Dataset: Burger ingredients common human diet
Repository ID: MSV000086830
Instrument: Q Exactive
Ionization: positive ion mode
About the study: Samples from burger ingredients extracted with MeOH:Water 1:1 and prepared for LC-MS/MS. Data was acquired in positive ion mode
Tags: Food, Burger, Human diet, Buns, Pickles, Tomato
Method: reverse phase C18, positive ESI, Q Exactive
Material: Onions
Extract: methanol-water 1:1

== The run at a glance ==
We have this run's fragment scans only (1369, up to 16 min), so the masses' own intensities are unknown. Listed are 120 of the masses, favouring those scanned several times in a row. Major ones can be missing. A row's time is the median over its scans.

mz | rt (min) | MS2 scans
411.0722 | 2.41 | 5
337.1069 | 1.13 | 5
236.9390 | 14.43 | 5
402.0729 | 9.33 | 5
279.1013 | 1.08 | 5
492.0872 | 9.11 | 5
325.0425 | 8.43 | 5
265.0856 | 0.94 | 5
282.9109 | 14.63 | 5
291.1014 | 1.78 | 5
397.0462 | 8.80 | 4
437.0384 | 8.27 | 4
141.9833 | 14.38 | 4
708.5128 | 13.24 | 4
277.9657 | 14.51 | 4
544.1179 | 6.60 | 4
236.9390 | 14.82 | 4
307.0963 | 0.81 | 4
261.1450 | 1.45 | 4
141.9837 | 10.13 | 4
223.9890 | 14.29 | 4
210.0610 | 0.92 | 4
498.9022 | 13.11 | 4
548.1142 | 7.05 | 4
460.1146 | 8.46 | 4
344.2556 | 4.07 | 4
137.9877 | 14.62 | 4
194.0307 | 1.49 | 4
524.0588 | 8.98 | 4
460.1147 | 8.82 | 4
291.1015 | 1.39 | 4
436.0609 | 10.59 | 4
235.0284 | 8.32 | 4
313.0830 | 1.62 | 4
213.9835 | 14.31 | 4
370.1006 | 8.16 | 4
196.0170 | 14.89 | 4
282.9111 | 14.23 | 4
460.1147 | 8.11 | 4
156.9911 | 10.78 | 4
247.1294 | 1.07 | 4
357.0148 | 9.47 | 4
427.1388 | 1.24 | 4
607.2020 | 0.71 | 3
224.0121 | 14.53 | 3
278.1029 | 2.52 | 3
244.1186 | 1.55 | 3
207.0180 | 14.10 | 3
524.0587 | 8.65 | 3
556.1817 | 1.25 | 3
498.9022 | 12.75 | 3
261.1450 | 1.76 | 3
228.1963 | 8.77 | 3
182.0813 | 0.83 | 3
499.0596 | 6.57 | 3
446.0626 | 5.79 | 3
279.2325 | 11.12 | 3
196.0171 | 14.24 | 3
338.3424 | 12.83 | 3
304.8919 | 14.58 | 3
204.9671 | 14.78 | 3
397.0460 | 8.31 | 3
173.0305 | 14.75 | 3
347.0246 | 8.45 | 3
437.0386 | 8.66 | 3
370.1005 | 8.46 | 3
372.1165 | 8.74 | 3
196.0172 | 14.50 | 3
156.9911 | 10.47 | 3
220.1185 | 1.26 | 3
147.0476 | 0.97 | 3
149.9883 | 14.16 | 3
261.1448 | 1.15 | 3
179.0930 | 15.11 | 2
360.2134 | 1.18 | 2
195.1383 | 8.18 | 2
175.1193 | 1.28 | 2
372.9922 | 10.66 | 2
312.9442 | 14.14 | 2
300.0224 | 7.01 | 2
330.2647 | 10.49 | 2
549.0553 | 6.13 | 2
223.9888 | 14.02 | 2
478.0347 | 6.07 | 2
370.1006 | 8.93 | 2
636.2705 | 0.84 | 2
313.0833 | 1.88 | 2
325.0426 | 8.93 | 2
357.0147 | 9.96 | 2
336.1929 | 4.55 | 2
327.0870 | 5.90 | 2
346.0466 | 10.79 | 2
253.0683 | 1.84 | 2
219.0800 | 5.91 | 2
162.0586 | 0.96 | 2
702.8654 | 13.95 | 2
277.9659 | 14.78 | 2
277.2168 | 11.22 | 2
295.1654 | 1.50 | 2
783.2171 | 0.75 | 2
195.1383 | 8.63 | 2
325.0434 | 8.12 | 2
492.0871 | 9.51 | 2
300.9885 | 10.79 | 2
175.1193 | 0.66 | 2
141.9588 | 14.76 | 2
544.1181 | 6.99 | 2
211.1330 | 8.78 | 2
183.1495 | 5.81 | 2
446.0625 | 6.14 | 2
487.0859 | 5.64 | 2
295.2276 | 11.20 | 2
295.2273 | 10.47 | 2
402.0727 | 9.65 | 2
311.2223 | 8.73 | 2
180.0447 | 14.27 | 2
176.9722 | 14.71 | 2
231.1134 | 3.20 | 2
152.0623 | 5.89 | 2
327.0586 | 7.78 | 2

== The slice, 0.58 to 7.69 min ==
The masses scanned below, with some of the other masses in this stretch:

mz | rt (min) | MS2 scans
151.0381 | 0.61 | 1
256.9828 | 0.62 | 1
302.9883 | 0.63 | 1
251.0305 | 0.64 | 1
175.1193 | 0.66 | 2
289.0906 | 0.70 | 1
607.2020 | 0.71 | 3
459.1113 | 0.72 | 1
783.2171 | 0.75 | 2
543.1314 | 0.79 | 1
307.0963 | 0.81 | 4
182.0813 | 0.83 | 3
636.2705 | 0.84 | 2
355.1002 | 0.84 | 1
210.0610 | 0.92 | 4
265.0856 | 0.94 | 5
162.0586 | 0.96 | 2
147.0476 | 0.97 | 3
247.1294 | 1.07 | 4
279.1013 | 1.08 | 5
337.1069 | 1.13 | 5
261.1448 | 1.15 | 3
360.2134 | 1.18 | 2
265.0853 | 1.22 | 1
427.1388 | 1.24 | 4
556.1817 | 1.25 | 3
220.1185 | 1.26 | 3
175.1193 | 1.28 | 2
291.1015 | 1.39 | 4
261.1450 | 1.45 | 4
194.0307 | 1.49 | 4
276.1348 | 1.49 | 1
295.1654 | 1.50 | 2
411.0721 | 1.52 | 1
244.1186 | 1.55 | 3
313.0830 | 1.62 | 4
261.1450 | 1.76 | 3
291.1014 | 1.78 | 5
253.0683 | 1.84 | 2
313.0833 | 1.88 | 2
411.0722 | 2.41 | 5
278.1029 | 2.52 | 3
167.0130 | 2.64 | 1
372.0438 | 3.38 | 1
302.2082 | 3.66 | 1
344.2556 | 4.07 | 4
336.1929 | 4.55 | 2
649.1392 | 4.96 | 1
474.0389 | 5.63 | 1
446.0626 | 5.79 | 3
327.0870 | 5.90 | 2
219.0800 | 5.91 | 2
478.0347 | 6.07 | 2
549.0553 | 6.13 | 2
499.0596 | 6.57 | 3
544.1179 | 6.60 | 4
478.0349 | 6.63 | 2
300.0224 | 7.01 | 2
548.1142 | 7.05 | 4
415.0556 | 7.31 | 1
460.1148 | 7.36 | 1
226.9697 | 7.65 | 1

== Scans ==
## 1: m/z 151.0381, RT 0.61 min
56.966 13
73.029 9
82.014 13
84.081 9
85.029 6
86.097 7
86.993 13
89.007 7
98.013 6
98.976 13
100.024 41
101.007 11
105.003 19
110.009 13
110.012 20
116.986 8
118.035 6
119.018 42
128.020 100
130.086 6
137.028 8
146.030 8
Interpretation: Likely magnesium adduct ion: MgC8H8Na+.

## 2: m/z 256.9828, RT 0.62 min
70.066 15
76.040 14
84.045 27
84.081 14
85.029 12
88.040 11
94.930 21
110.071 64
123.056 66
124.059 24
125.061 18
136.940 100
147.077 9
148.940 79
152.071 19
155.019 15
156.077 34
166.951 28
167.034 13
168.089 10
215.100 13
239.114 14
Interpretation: Reads as inorganic or metal-containing ion. This scan alone may not settle the call.

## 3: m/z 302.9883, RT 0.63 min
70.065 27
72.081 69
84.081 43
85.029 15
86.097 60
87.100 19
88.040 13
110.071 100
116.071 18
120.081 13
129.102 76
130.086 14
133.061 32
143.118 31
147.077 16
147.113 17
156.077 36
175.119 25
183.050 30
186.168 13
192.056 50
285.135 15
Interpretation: Fragments with one fitting formula: 88.040 C3H6NO2+, 86.097 C5H12N+, 85.029 C4H5O2+, 84.081 C5H10N+, 72.081 C4H10N+, 70.065 C4H8N+. No confident formula. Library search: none.

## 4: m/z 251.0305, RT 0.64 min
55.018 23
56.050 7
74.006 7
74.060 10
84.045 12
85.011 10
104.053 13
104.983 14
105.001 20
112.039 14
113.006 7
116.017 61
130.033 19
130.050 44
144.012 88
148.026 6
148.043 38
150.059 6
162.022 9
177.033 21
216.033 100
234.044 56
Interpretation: No confident formula. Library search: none.

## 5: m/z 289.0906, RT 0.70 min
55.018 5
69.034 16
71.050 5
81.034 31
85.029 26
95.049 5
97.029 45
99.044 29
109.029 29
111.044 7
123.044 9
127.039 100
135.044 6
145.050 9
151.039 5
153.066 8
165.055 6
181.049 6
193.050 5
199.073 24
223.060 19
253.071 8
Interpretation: Fragments with one fitting formula: 153.066 C7H9N2O2+, 145.050 C6H9O4+, 127.039 C6H7O3+, 123.044 C7H7O2+, 111.044 C6H7O2+, 109.029 C6H5O2+, 99.044 C5H7O2+, 97.029 C5H5O2+, 85.029 C4H5O2+, 81.034 C5H5O+, 71.050 C4H7O+, 69.034 C4H5O+. Candidate ion formulas, none certain: C10H18NaO8+, score 0.12. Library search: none.

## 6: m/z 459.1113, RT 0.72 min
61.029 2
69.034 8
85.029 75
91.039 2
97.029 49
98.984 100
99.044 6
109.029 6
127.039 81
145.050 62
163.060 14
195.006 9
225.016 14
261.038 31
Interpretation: Best ion formula, uncertain: C12H28O16P+. Another ion of the same compound would help confirm this.
Peak assignments: 261.038 = C6H14O9P+ | 225.016 = C6H10O7P+ | 195.006 = C5H8O6P+ | 163.060 = C6H11O5+ | 145.050 = C6H9O4+ | 127.039 = C6H7O3+ | 109.029 = C6H5O2+ | 99.044 = C5H7O2+ | 98.984 = H4O4P+ | 97.029 = C5H5O2+ | 85.029 = C4H5O2+ | 69.034 = C4H5O+

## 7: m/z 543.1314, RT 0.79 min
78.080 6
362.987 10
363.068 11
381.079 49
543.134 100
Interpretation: Best ion formula, uncertain: C21H28NaO15+. This scan alone may not settle the call.

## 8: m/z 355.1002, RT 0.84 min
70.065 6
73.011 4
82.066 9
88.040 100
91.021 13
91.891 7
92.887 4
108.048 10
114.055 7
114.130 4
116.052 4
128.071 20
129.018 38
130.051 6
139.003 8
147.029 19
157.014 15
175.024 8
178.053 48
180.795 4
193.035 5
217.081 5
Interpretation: Fragments with one fitting formula: 157.014 C6H5O5+, 147.029 C5H7O5+, 130.051 C5H8NO3+, 129.018 C5H5O4+, 128.071 C6H10NO2+, 114.055 C5H8NO2+, 88.040 C3H6NO2+, 82.066 C5H8N+, 70.065 C4H8N+. Candidate ion formulas, none certain: C12H23N2O6S2+, score 0.36. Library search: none.

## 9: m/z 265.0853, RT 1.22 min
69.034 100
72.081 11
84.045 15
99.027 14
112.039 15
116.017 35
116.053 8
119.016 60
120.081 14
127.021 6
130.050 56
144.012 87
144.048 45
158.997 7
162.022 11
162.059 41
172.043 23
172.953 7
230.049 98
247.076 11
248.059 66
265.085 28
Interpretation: [M+H]+ of C9H16N2O5S; probably CC(CSCC(N)C(=O)NCC(=O)O)C(=O)O or a near isomer. Class: Carboxylic acids and derivatives.
Peak assignments: 265.085 = precursor | 248.059 = C9H14NO5S+ (NH3 lost) | 247.076 = C9H15N2O4S+ (H2O lost) | 230.049 = C9H12NO4S+ (H2O + NH3 lost) | 172.043 = C7H10NO2S+ (C2H7NO3 lost) | 162.059 = C6H12NO2S+ | 162.022 = C5H8NO3S+ | 144.048 = C6H10NOS+ | 144.012 = C5H6NO2S+ | 130.050 = C5H8NO3+ | 127.021 = C6H7OS+ | 120.081 = C8H10N+ | 119.016 = C4H7O2S+ | 116.053 = C5H10NS+ | 116.017 = C4H6NOS+ | 112.039 = C5H6NO2+ | 99.027 = C5H7S+ | 84.045 = C4H6NO+ | 72.081 = C4H10N+ | 69.034 = C4H5O+

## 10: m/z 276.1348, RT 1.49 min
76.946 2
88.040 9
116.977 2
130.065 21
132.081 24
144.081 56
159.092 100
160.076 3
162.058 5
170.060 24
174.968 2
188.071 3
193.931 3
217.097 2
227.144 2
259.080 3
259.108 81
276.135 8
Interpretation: [M+H]+ of C14H17N3O3; probably tryptophylalanine, CC(NC(=O)C(N)Cc1c[nH]c2ccccc12)C(=O)O or a near isomer.
Peak assignments: 276.135 = precursor | 259.108 = C14H15N2O3+ (NH3 lost) | 170.060 = C11H8NO+ | 159.092 = C10H11N2+ | 144.081 = C10H10N+ | 132.081 = C9H10N+ | 130.065 = C9H8N+ | 88.040 = C3H6NO2+

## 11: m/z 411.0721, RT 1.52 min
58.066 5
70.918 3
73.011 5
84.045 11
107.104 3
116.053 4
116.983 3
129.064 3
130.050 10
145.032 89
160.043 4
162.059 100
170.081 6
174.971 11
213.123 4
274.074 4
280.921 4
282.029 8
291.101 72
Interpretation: Fragments with one fitting formula: 130.050 C5H8NO3+, 84.045 C4H6NO+. No confident formula. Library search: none.

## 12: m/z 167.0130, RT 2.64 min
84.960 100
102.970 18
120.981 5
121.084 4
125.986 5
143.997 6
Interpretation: Likely calcium adduct ion: CaC5H7N2O2+.

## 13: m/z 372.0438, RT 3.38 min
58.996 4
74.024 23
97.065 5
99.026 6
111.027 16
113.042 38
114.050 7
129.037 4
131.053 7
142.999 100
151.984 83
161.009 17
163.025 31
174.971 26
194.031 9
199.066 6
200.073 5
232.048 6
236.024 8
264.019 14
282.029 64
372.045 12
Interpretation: Fragments with one fitting formula: 97.065 C6H9O+, 74.024 C2H4NO2+. No confident formula. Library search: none.

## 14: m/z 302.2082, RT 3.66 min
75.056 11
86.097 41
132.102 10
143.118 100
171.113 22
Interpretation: Ion C14H28N3O4+, likely [M+H]+ of C14H27N3O4; structure open.
Structure candidates for C14H27N3O4 [M+H]+, most likely first: Gly-Ile-Ile, CCC(C)C(NC(=O)C(NC(=O)CN)C(C)CC)C(=O)O (17%) | Gly-Leu-Ile, CCC(C)C(NC(=O)C(CC(C)C)NC(=O)CN)C(=O)O (5%) | Gly-Ile-Leu, CCC(C)C(NC(=O)CN)C(=O)NC(CC(C)C)C(=O)O (4%) | none of these (74%)
Peak assignments: 171.113 = C8H15N2O2+ | 143.118 = C7H15N2O+ | 132.102 = C6H14NO2+ | 86.097 = C5H12N+ | 75.056 = C2H7N2O+

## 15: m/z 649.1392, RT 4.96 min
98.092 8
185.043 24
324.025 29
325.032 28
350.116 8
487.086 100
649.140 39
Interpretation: Ion C27H30NaO17+, likely [M+Na]+ of C27H30O17; structure open. Class: Flavonoids.
Structure candidates for C27H30O17 [M+Na]+, most likely first: q-Gal-glu, O=c1c(OC2OC(CO)C(O)C(O)C2O)c(-c2ccc(O)c(O)c2)oc2cc(OC3OC(CO)C(O)C(O)C3O)cc(O)c12 (10%) | Quercetin 7,4'-diglucoside, O=c1c(O)c(-c2ccc(OC3OC(CO)C(O)C(O)C3O)c(O)c2)oc2cc(OC3OC(CO)C(O)C(O)C3O)cc(O)c12 (4%) | Linocinamarin, O=c1c(OC2OC(CO)C(O)C(O)C2O)c(-c2ccc(O)cc2)oc2c(OC3OC(CO)C(O)C(O)C3O)c(O)cc(O)c12 (4%) | Quercetin-3,4'-O-di-beta-glucoside, O=c1c(OC2OC(CO)C(O)C(O)C2O)c(-c2ccc(OC3OC(CO)C(O)C(O)C3O)c(O)c2)oc2cc(O)cc(O)c12 (3%) | none of these (79%)
Peak assignments: 649.140 = precursor | 487.086 = C21H20NaO12+ | 325.032 = C15H10NaO7+ | 324.025 = C15H9NaO7+• | 185.043 = C6H10NaO5+

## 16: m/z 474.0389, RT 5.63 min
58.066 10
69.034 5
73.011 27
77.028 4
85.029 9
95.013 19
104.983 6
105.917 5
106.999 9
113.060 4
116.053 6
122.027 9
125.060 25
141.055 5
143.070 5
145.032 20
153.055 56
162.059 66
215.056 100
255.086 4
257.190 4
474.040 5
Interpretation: Fragments with one fitting formula: 153.055 C8H9O3+, 125.060 C7H9O2+, 95.013 C5H3O2+, 85.029 C4H5O2+. No confident formula. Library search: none.

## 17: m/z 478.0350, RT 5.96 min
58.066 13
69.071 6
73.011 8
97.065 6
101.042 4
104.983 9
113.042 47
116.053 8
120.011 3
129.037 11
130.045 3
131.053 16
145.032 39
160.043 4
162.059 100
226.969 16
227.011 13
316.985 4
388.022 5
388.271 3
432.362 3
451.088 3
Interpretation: Fragments with one fitting formula: 97.065 C6H9O+, 58.066 C3H8N+. No confident formula. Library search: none.

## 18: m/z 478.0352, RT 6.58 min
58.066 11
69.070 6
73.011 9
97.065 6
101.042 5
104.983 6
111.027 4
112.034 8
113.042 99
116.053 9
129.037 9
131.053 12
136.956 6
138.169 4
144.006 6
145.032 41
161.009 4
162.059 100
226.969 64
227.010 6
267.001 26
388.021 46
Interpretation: Fragments with one fitting formula: 97.065 C6H9O+, 69.070 C5H9+. No confident formula. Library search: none.

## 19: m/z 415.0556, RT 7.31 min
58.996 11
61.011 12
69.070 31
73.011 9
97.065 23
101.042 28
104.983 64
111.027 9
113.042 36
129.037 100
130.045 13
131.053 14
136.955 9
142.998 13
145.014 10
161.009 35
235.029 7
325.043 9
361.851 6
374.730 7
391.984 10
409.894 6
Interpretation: Fragments with one fitting formula: 97.065 C6H9O+, 69.070 C5H9+. Candidate ion formulas, none certain: C17H20ClN2O4S2+, score 0.10. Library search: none.

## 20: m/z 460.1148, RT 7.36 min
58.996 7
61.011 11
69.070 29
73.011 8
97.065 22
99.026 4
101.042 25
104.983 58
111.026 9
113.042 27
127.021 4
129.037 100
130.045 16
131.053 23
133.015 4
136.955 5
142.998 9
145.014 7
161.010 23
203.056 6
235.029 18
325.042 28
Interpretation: Fragments with one fitting formula: 97.065 C6H9O+, 69.070 C5H9+. No confident formula. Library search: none.

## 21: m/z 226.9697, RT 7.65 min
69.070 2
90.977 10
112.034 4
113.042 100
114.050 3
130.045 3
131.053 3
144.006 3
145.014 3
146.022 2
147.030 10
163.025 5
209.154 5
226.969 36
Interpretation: Candidate ion formulas, none certain: C7H9Cl2O2S+, score 0.09. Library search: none.

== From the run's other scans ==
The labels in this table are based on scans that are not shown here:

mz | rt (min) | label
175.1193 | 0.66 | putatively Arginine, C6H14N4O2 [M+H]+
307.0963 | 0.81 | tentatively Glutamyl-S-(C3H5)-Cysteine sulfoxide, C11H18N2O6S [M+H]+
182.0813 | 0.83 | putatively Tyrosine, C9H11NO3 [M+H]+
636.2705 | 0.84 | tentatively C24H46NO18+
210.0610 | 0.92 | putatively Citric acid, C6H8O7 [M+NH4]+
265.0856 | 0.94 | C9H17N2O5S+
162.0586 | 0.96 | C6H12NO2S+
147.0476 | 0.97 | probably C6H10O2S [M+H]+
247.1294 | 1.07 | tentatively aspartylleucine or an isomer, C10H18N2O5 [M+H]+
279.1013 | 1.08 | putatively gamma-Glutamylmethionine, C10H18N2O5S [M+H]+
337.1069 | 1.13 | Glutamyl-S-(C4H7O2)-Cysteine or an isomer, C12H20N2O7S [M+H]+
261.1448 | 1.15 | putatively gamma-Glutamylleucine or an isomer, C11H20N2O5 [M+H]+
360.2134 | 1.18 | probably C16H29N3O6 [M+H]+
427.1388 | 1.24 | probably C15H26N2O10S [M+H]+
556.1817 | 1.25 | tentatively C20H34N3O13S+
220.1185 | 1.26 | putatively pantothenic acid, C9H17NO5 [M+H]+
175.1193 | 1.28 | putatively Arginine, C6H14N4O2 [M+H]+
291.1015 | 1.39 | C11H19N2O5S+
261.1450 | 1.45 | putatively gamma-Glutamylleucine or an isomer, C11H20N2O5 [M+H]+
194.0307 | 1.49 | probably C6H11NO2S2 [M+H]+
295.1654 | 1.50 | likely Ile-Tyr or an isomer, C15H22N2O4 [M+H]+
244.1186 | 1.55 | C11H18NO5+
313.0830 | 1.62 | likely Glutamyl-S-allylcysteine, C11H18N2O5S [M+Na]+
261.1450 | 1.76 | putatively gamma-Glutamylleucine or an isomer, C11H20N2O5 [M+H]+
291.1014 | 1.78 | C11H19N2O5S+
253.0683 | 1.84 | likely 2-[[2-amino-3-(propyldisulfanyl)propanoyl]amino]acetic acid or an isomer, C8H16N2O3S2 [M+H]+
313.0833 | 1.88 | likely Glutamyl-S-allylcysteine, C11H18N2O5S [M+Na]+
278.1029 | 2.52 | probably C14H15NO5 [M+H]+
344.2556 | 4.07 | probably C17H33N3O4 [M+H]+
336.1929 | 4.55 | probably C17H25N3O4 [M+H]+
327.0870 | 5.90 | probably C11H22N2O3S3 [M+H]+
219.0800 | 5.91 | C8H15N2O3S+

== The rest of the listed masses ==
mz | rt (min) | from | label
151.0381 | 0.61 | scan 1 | probably a magnesium adduct ion
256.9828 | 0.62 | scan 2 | probably an inorganic or metal-containing ion
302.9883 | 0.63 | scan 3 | not assigned
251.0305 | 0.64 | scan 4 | not assigned
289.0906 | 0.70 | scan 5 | not assigned
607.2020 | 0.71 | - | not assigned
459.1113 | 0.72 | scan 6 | tentatively C12H28O16P+
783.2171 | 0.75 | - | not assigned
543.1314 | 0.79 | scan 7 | tentatively C21H28NaO15+
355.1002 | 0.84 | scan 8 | not assigned
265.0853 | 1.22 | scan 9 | likely CC(CSCC(N)C(=O)NCC(=O)O)C(=O)O or an isomer, C9H16N2O5S [M+H]+
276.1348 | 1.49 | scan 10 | likely tryptophylalanine or an isomer, C14H17N3O3 [M+H]+
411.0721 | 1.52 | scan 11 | not assigned
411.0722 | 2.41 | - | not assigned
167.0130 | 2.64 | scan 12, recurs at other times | probably a calcium adduct ion (perhaps background, or a peak's tail)
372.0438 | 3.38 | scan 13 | not assigned
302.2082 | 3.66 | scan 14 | probably C14H27N3O4 [M+H]+
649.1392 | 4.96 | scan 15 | probably C27H30O17 [M+Na]+
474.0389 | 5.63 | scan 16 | not assigned
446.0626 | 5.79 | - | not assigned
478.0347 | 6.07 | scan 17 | not assigned
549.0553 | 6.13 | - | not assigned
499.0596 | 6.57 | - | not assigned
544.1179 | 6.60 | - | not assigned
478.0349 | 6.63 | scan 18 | not assigned
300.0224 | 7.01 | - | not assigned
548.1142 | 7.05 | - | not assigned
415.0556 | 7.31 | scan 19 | not assigned
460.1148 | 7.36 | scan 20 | not assigned
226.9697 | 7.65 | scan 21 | not assigned